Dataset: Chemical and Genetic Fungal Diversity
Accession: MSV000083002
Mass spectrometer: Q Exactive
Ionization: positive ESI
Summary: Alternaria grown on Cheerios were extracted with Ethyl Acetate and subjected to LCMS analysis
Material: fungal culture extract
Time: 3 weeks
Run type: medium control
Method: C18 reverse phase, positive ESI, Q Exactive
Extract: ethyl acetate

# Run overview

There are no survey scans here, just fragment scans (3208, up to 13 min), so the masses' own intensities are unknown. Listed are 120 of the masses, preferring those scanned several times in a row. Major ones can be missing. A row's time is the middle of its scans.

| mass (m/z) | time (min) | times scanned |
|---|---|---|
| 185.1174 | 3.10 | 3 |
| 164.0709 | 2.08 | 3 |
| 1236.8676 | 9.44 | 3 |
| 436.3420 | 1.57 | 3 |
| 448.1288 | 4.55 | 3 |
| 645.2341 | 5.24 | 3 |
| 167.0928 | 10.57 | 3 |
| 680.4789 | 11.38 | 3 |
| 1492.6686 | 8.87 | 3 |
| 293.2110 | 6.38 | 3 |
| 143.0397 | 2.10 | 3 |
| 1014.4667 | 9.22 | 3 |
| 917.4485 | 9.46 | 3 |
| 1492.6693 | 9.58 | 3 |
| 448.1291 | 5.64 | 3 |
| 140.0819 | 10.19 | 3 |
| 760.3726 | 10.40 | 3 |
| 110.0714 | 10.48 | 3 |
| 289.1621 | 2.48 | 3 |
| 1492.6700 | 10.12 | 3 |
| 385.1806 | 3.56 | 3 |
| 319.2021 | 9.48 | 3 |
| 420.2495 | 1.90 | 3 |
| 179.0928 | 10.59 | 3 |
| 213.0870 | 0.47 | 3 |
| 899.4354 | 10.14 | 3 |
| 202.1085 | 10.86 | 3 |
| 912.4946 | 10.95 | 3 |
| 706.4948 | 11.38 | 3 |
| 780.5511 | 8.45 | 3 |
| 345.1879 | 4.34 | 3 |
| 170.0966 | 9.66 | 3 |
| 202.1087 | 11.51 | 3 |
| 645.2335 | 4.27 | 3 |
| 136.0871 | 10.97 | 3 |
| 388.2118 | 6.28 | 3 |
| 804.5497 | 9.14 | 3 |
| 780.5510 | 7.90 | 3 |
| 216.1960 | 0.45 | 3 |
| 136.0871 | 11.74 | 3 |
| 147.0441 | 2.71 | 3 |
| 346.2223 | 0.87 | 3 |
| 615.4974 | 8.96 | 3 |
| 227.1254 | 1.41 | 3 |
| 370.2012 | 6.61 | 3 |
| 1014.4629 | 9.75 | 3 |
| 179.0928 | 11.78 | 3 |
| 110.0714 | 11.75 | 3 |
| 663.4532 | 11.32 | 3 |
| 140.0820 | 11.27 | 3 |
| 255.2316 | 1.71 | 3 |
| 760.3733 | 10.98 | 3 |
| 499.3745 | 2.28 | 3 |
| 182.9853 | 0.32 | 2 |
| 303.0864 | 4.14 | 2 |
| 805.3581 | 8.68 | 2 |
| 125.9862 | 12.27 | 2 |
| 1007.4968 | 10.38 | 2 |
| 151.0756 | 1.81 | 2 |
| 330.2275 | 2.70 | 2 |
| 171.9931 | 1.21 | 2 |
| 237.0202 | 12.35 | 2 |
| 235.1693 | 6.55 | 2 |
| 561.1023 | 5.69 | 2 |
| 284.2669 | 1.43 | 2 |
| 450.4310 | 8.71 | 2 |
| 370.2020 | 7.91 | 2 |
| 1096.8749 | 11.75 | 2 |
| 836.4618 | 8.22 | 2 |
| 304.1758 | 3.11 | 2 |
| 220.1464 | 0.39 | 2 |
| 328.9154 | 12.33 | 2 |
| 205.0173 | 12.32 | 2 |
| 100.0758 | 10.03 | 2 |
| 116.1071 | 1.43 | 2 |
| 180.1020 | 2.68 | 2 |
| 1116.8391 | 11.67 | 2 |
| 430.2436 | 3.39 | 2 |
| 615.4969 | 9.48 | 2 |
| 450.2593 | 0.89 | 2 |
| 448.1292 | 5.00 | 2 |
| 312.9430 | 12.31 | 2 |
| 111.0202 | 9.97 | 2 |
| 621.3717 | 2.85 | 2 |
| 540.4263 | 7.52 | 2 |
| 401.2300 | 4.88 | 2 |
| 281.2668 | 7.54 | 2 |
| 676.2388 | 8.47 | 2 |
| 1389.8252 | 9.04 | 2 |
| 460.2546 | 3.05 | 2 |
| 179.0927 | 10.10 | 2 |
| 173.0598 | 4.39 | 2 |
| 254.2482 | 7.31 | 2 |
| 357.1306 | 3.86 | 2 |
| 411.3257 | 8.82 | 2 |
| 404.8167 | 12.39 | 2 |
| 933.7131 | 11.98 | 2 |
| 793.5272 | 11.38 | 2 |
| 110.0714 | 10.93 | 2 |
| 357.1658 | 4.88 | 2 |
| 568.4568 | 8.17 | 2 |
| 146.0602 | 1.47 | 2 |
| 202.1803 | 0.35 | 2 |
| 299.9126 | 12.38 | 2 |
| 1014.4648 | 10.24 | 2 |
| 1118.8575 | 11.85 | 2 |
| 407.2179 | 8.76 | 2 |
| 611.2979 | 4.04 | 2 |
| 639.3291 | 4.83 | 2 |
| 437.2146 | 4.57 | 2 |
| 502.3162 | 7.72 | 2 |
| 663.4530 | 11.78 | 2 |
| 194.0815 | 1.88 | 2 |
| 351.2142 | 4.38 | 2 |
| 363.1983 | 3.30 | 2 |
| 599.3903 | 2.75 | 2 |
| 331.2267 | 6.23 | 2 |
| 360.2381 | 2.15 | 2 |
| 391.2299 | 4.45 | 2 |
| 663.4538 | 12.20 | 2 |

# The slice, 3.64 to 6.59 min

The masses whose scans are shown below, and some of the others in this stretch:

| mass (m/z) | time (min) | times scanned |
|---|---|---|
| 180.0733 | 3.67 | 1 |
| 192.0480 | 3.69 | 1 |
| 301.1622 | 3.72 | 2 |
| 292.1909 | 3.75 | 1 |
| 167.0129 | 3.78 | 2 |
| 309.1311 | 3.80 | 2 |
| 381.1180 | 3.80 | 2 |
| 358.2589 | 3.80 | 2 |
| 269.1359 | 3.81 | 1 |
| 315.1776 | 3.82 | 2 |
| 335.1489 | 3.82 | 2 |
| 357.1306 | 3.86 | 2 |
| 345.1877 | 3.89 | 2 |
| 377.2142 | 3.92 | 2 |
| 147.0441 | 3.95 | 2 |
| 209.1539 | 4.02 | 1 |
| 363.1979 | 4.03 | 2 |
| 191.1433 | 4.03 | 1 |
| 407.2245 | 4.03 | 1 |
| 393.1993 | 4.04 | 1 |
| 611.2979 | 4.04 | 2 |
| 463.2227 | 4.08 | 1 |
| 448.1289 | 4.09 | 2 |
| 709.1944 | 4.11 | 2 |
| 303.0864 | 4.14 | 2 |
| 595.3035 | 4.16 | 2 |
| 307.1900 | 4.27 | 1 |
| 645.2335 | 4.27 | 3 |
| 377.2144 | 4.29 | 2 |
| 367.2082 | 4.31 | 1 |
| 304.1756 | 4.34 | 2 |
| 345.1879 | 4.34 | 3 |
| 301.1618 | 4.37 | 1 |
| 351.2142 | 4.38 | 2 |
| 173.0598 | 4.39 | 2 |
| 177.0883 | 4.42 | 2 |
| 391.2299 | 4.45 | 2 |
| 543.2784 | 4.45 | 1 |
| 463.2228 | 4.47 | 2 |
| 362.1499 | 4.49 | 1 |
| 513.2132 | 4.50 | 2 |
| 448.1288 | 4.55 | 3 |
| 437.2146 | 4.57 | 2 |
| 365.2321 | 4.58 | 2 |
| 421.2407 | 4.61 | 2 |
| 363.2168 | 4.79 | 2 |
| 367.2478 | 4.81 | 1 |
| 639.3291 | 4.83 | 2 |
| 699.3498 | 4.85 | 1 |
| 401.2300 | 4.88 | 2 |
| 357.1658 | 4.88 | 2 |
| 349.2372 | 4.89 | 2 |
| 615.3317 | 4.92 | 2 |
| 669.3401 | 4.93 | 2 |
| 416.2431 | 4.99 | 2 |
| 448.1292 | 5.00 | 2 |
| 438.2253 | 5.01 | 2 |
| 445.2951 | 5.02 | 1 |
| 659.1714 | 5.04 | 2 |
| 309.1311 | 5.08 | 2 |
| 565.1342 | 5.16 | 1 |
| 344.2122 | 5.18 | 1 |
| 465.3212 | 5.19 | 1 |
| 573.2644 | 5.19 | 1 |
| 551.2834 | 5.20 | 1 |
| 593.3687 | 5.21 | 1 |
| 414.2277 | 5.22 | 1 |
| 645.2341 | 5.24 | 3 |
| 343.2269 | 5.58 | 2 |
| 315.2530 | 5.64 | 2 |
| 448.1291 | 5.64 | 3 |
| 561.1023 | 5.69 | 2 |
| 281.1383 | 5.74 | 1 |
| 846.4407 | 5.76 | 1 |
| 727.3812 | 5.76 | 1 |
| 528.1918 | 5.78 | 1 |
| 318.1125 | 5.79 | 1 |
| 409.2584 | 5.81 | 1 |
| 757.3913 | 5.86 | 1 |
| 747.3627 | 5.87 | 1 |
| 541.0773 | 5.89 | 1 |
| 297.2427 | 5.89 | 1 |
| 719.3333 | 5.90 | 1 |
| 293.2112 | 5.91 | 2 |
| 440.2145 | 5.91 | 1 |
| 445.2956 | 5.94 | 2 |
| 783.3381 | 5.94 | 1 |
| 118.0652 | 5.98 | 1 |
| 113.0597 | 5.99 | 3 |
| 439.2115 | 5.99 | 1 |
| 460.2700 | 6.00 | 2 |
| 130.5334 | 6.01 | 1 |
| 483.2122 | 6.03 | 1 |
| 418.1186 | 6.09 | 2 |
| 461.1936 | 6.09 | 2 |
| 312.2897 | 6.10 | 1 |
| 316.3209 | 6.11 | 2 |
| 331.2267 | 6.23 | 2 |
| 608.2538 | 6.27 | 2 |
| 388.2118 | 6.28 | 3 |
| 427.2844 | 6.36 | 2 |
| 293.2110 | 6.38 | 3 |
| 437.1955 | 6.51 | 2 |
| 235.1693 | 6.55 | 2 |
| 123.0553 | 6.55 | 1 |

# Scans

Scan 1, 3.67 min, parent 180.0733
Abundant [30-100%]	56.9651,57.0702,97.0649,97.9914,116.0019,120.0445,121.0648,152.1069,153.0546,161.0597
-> Best ion formula, uncertain: C10H11O3+. What was isolated is the M+1 isotope of that ion.

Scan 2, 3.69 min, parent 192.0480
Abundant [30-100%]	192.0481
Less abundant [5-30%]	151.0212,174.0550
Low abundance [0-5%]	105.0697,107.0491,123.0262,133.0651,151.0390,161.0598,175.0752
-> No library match. No confident formula. Low-mass fragments fit 107.0491 C7H7O+, 105.0697 C8H9+.

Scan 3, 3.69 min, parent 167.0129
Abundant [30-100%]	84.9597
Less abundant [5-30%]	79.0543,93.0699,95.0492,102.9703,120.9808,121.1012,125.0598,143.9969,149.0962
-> Reads as inorganic or metal-containing ion. This scan alone may not settle the call. (p = 0.78)

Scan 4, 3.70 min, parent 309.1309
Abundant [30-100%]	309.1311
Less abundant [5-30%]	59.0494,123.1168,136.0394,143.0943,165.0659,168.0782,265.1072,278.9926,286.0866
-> Best ion formula, uncertain: C14H22NaO6+. This ion alone may not settle the call.

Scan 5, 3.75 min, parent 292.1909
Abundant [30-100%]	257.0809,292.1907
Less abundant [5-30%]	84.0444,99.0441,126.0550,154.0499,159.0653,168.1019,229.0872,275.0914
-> Ion C17H26NO3+, likely [M+H]+ of C17H25NO3; structure open.

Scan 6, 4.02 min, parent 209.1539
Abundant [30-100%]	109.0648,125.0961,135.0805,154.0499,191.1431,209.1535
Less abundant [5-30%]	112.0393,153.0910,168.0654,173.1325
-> Ion formula C13H21O2+; adduct and structure open. (p = 1.00)

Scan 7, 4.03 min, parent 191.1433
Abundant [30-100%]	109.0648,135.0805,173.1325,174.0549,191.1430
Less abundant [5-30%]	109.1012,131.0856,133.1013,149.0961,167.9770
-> Fragments: 173.1325 C13H17+, 135.0805 C9H11O+, 109.0648 C7H9O+. Ion formula C13H19O+; adduct and structure open. (p = 1.00).
Chance of each structure for C13H18O [M+H]+:
4-(2,6,6-trimethylcyclohex-2-en-1-ylidene)but-3-en-2-one, CC(=O)C=C=C1C(C)=CCCC1(C)C: 23%
4-(6,6-dimethyl-2-bicyclo[3.1.1]hept-2-enyl)but-3-en-2-one, CC(=O)C=CC1=CCC2CC1C2(C)C: 8%
other: 69%

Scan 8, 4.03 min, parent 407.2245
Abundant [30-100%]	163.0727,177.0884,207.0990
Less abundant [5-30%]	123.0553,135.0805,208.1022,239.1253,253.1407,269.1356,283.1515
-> Ion C15H31N6O7+, likely [M+H]+ of C15H30N6O7; structure open. (p = 0.75).
Chance of each structure for C15H30N6O7 [M+H]+:
COCOCN(COC)c1nc(N(CO)COC)nc(N(COC)COC)n1: 49%
other: 51%

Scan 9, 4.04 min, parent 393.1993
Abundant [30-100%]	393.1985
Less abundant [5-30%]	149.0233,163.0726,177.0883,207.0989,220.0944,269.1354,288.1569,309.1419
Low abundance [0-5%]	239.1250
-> Ion C18H30N2NaO6+, likely [M+Na]+ of C18H30N2O6; structure open. This scan alone may not settle the call. (p = 0.73)

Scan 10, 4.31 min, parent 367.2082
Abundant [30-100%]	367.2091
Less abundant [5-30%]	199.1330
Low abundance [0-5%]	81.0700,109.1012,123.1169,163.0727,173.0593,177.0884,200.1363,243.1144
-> Best ion formula, uncertain: C18H32NaO6+. This scan alone may not settle the call. (p = 0.65).
Chance of each structure for C18H32O6 [M+Na]+:
delta14-9-PhytoF, CCC(O)C=CC(O)C1CC(O)C(CCCCCCCC(=O)O)O1: 4%
FA 18:2+4O, CCC(O)C1CC(O)C(C=CC(O)CCCCCCCC(=O)O)O1: 3%
delta10-13-PhytoF, CCC1OC(C(O)C=CC(O)CCCCCCCC(=O)O)CC1O: 3%
other: 90%

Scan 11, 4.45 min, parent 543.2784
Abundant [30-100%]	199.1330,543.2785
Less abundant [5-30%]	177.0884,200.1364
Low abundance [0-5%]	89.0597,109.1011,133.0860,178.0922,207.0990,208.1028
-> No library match. No confident formula. Low-mass fragments fit 109.1011 C8H13+, 89.0597 C4H9O2+.

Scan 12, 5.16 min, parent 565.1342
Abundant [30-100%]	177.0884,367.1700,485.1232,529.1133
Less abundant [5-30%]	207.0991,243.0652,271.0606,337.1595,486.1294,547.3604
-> Ion C29H25O12+, likely [M+H]+ of C29H24O12; structure open. (p = 0.82)

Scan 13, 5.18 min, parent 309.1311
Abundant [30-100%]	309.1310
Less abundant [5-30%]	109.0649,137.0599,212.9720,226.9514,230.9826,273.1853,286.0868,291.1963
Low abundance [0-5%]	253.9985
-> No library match. No confident formula. Low-mass fragments fit 137.0599 C8H9O2+, 109.0649 C7H9O+.

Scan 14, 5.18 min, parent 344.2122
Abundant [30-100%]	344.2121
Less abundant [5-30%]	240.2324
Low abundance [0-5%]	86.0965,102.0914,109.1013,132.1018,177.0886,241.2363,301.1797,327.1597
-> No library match. No confident formula. Low-mass fragments fit 132.1018 C6H14NO2+, 109.1013 C8H13+, 102.0914 C5H12NO+, 86.0965 C5H12N+. Commonly read as 86.0965 (leucine or isoleucine immonium), though other structures fit.

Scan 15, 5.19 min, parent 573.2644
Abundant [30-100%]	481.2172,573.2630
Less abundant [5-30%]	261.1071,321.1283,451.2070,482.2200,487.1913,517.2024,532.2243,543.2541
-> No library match. No confident formula. Neutral losses: CH2O to 543.2541, C4H8 to 517.2024.

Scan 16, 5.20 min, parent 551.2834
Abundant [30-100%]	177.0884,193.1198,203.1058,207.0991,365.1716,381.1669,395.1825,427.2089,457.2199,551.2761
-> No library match. No confident formula.

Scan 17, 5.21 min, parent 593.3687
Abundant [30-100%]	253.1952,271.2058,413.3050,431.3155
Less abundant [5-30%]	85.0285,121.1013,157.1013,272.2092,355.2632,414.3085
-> [M+H]+ of C33H52O9; a weak lead is CC1C2C(CC3C4CC=C5CC(O)CCC5(C)C4CCC32C)OC12CCC(C)(COC1OC(CO)C(O)C(O)C1O)O2 or something close to it. (p = 0.50) Likely class: Steroids and steroid derivatives.

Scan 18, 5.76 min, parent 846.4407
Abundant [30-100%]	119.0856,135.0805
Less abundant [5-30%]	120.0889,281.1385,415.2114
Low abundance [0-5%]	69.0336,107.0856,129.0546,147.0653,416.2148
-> [2M+NH4]+ of C24H30O6; a weak lead is Dimethyldibenzylidene sorbitol, Cc1ccc(C2OC3COC(c4ccc(C)c(C)c4)OC3C(C(O)CO)O2)cc1C or something close to it. This ion alone may not settle the call. (p = 0.61)

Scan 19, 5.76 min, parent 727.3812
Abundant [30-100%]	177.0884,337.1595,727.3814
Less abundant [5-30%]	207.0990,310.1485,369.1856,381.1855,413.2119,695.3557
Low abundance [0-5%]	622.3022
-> Fragment formulas: 695.3557 C26H48N12NaO9+, 310.1485 C11H21N5NaO4+. Best ion formula, uncertain: C27H52N12NaO10+. (p = 0.52).
Chance of each structure for C27H52N12O10 [M+Na]+:
COCN(COC)c1nc(N(COC)COC)nc(N(COC)CN(COC)c2nc(N(COC)COC)nc(N(COC)COC)n2)n1: 46%
other: 54%

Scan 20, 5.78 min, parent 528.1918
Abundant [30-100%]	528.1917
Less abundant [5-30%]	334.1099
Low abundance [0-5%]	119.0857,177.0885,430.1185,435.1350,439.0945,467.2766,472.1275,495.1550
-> [M+Na]+ of C29H24FN7O; best candidate, uncertain: Adavivint, CC(C)CC(=O)Nc1cncc(-c2ccc3[nH]nc(-c4nc5c(-c6cccc(F)c6)cncc5[nH]4)c3c2)c1. This scan alone may not settle the call. (p = 0.56).
Chance of each structure for C29H24FN7O [M+Na]+:
Adavivint, CC(C)CC(=O)Nc1cncc(-c2ccc3[nH]nc(-c4nc5c(-c6cccc(F)c6)cncc5[nH]4)c3c2)c1: 56%
other: 44%

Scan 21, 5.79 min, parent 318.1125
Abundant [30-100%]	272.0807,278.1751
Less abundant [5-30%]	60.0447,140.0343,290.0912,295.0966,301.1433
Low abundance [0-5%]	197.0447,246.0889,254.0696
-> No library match. No confident formula. Low-mass fragments fit 140.0343 C6H6NO3+, 60.0447 C2H6NO+.

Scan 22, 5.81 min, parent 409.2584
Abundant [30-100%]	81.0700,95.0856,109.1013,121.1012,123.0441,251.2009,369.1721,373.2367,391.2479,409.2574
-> Peaks explained: 391.2479 C23H35O5+, 123.0441 C7H7O2+. Ion C23H37O6+, likely [M+H]+ of C23H36O6; structure open. (p = 0.90)

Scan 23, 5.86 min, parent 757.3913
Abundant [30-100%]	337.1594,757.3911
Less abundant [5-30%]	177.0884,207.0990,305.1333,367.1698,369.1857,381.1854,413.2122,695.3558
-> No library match. Tentative formulas, best first: C43H58NaO10+, score 0.16.

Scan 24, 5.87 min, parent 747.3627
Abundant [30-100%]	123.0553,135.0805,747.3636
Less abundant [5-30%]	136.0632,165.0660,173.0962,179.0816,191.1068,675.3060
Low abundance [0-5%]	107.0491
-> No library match. No confident formula. Low-mass fragments fit 135.0805 C9H11O+, 123.0553 C6H7N2O+, 107.0491 C7H7O+.

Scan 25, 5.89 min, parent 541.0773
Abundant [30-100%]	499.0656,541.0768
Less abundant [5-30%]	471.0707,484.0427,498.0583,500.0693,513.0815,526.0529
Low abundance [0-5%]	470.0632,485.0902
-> Fragment formulas: 513.0815 C28H17O10+, 499.0656 C27H15O10+, 471.0707 C26H15O9+. Ion C29H17O11+, likely [M+H]+ of C29H16O11; structure open. (p = 0.81)

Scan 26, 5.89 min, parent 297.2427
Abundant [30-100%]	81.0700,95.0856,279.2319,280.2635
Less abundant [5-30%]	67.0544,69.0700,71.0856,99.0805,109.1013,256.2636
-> Ion formula C18H33O3+; adduct and structure open. (p = 1.00)

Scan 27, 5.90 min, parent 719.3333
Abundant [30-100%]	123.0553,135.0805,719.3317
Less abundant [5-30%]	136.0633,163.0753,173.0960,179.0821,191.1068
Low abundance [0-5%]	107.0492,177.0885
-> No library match. No confident formula. Low-mass fragments fit 135.0805 C9H11O+, 123.0553 C6H7N2O+, 107.0492 C7H7O+.

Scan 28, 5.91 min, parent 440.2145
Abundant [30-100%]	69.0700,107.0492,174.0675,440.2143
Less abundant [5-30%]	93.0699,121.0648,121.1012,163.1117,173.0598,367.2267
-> Best ion formula, uncertain: C26H31O6+. What was isolated is the M+1 isotope of that ion. (p = 0.50)

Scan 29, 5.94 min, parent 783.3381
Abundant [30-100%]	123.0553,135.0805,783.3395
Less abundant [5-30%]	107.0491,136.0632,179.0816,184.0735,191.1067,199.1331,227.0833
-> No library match. No confident formula. Low-mass fragments fit 135.0805 C9H11O+, 123.0553 C6H7N2O+, 107.0491 C7H7O+.

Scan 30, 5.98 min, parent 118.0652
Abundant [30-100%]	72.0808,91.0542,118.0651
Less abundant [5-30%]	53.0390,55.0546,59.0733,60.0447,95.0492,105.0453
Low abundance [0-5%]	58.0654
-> Peaks explained: 91.0542 C7H7+, 53.0390 C4H5+. Best ion formula, uncertain: C8H8N+.

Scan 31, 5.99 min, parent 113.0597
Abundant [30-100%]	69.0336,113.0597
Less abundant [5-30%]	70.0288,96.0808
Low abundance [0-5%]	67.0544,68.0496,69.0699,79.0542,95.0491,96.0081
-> Assigned product ions: 95.0491 C6H7O+, 69.0699 C5H9+, 69.0336 C4H5O+, 67.0544 C5H7+. [M+H-H2O]+ of C6H10O3; best candidate, uncertain: (Hydroxyethyl)methacrylate, C=C(C)C(=O)OCCO. (p = 0.67).
Chance of each structure for C6H10O3 [M+H-H2O]+:
(Hydroxyethyl)methacrylate, C=C(C)C(=O)OCCO: 67%
other: 33%

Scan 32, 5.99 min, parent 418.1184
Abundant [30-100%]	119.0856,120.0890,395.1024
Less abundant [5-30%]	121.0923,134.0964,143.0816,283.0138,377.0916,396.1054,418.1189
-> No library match. No confident formula. Low-mass fragments fit 143.0816 C6H11N2O2+, 134.0964 C9H12N+, 119.0856 C9H11+.

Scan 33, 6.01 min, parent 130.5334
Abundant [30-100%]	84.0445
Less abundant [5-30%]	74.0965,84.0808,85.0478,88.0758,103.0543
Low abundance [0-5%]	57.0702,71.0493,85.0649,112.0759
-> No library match. No confident formula.

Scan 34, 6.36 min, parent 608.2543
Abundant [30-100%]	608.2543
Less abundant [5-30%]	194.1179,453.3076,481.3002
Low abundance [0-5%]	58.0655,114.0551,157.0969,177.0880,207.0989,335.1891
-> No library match. No confident formula. Low-mass fragments fit 157.0969 C7H13N2O2+, 114.0551 C5H8NO2+, 58.0655 C3H8N+.

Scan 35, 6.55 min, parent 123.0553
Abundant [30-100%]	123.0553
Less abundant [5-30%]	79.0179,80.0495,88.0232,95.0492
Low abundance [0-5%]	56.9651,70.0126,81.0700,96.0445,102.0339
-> Ion formula C6H7N2O+; adduct and structure open.

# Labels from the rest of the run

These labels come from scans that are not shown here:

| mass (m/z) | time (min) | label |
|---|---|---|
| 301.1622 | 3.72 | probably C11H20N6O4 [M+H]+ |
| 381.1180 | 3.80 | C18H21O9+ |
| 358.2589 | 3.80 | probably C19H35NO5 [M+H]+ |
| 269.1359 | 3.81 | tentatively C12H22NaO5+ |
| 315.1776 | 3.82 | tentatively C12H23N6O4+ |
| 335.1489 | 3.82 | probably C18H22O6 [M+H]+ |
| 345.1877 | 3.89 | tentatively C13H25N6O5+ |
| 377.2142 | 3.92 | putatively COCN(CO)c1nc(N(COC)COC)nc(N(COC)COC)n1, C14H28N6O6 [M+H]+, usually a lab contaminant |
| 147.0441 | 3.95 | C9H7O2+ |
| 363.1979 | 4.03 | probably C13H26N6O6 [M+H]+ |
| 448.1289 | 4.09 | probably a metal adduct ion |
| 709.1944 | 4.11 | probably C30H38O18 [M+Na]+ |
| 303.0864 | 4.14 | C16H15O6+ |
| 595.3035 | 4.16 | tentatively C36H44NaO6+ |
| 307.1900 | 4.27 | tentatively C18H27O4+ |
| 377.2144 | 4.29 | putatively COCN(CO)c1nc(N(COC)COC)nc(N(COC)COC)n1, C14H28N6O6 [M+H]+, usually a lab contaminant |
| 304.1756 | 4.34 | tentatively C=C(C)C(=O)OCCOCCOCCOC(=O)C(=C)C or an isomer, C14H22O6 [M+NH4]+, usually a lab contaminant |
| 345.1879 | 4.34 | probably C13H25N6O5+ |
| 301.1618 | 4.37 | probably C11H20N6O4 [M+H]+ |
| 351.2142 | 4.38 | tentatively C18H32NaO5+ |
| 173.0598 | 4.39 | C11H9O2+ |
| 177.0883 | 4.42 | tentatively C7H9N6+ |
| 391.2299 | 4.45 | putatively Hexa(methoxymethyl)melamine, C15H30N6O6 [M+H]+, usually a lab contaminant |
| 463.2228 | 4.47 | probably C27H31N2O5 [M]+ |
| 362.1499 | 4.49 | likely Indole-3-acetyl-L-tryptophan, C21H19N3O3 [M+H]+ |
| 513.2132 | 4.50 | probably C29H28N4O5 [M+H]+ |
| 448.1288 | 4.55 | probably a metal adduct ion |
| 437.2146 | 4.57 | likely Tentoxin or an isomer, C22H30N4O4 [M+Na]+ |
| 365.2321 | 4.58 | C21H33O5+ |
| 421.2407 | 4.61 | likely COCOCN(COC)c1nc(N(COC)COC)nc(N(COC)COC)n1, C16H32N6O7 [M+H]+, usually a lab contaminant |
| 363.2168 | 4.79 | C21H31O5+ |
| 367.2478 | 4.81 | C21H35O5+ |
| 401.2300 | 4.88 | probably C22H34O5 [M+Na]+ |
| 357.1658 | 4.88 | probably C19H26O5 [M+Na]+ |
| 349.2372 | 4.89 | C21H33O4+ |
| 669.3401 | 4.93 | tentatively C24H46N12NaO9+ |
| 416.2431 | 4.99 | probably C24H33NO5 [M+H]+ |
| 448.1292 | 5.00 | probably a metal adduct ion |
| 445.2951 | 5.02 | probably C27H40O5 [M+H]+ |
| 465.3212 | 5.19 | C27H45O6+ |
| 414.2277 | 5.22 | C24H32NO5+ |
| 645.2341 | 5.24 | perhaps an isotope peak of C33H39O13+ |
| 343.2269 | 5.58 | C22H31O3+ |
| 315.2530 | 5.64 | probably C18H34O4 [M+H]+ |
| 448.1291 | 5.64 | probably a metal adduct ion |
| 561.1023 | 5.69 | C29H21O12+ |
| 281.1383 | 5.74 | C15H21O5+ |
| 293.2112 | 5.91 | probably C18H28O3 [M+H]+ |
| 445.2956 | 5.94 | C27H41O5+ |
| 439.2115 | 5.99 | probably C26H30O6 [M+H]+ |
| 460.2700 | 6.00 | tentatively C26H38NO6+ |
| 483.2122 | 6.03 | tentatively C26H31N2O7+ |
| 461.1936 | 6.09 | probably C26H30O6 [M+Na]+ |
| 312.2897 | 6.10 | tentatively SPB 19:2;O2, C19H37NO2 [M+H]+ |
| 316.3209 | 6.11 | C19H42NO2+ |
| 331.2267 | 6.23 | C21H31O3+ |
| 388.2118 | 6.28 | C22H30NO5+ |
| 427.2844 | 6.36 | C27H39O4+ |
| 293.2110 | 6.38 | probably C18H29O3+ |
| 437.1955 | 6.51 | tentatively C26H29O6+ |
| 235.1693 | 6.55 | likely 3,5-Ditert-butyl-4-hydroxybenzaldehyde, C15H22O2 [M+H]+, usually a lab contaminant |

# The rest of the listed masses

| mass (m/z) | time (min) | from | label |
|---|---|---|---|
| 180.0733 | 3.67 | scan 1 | perhaps an isotope peak of C10H11O3+ |
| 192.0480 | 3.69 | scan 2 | unassigned |
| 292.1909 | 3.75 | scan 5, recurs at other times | probably C17H25NO3 [M+H]+ (perhaps background, or a peak's tail) |
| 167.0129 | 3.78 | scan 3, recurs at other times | probably an inorganic or metal-containing ion (perhaps background, or a peak's tail) |
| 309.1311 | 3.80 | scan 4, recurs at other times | tentatively C14H22NaO6+ (perhaps background, or a peak's tail) |
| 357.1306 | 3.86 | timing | probably [M+Na]+ of the molecule that gives 335.1489 (C18H22O6) |
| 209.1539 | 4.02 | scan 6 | C13H21O2+ |
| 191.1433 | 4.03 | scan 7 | C13H19O+ |
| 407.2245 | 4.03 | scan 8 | probably C15H30N6O7 [M+H]+ |
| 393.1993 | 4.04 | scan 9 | probably C18H30N2O6 [M+Na]+ |
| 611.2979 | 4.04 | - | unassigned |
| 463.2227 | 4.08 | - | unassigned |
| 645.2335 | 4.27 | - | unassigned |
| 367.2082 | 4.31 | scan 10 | tentatively C18H32NaO6+ |
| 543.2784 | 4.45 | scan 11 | unassigned |
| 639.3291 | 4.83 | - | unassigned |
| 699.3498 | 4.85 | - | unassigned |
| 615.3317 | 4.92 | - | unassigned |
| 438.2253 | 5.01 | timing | probably [M+Na]+ of the molecule that gives 416.2431 (C24H33NO5) |
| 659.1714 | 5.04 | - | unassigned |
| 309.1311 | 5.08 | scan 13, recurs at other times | unassigned (perhaps background, or a peak's tail) |
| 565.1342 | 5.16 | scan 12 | probably C29H24O12 [M+H]+ |
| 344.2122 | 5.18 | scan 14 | unassigned |
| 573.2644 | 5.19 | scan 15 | unassigned |
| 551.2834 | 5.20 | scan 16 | unassigned |
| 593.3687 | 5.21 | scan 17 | tentatively CC1C2C(CC3C4CC=C5CC(O)CCC5(C)C4CCC32C)OC12CCC(C)(COC1OC(CO)C(O)C(O)C1O)O2 or an isomer, C33H52O9 [M+H]+ |
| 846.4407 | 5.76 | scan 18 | tentatively Dimethyldibenzylidene sorbitol or an isomer, C24H30O6 [2M+NH4]+ |
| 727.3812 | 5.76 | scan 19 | tentatively C27H52N12NaO10+ |
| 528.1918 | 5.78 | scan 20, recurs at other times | tentatively Adavivint, C29H24FN7O [M+Na]+ (perhaps background, or a peak's tail) |
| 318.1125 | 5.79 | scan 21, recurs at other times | unassigned (perhaps background, or a peak's tail) |
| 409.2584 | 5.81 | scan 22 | probably C23H36O6 [M+H]+ |
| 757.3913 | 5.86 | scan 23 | unassigned |
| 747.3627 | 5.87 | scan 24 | unassigned |
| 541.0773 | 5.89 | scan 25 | probably C29H16O11 [M+H]+ |
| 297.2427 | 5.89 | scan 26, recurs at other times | C18H33O3+ (perhaps background, or a peak's tail) |
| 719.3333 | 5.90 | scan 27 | unassigned |
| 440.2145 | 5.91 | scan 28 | perhaps an isotope peak of C26H31O6+ |
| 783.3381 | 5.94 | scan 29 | unassigned |
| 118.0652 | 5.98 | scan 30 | tentatively C8H8N+ |
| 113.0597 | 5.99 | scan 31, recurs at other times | tentatively (Hydroxyethyl)methacrylate, C6H10O3 [M+H-H2O]+, usually a lab contaminant (perhaps background, or a peak's tail) |
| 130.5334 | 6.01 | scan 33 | unassigned |
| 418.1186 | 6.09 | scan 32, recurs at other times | unassigned (perhaps background, or a peak's tail) |
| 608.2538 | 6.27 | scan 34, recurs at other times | unassigned (perhaps background, or a peak's tail) |
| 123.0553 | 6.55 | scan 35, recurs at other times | probably C6H7N2O+ (perhaps background, or a peak's tail) |

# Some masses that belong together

- At 3.82 min, 2 masses probably come from one molecule, C18H22O6: 335.1489 [M+H]+ and 357.1306 [M+Na]+.
- At 4.99 min, 2 masses probably come from one molecule, C24H33NO5: 416.2431 [M+H]+ and 438.2253 [M+Na]+.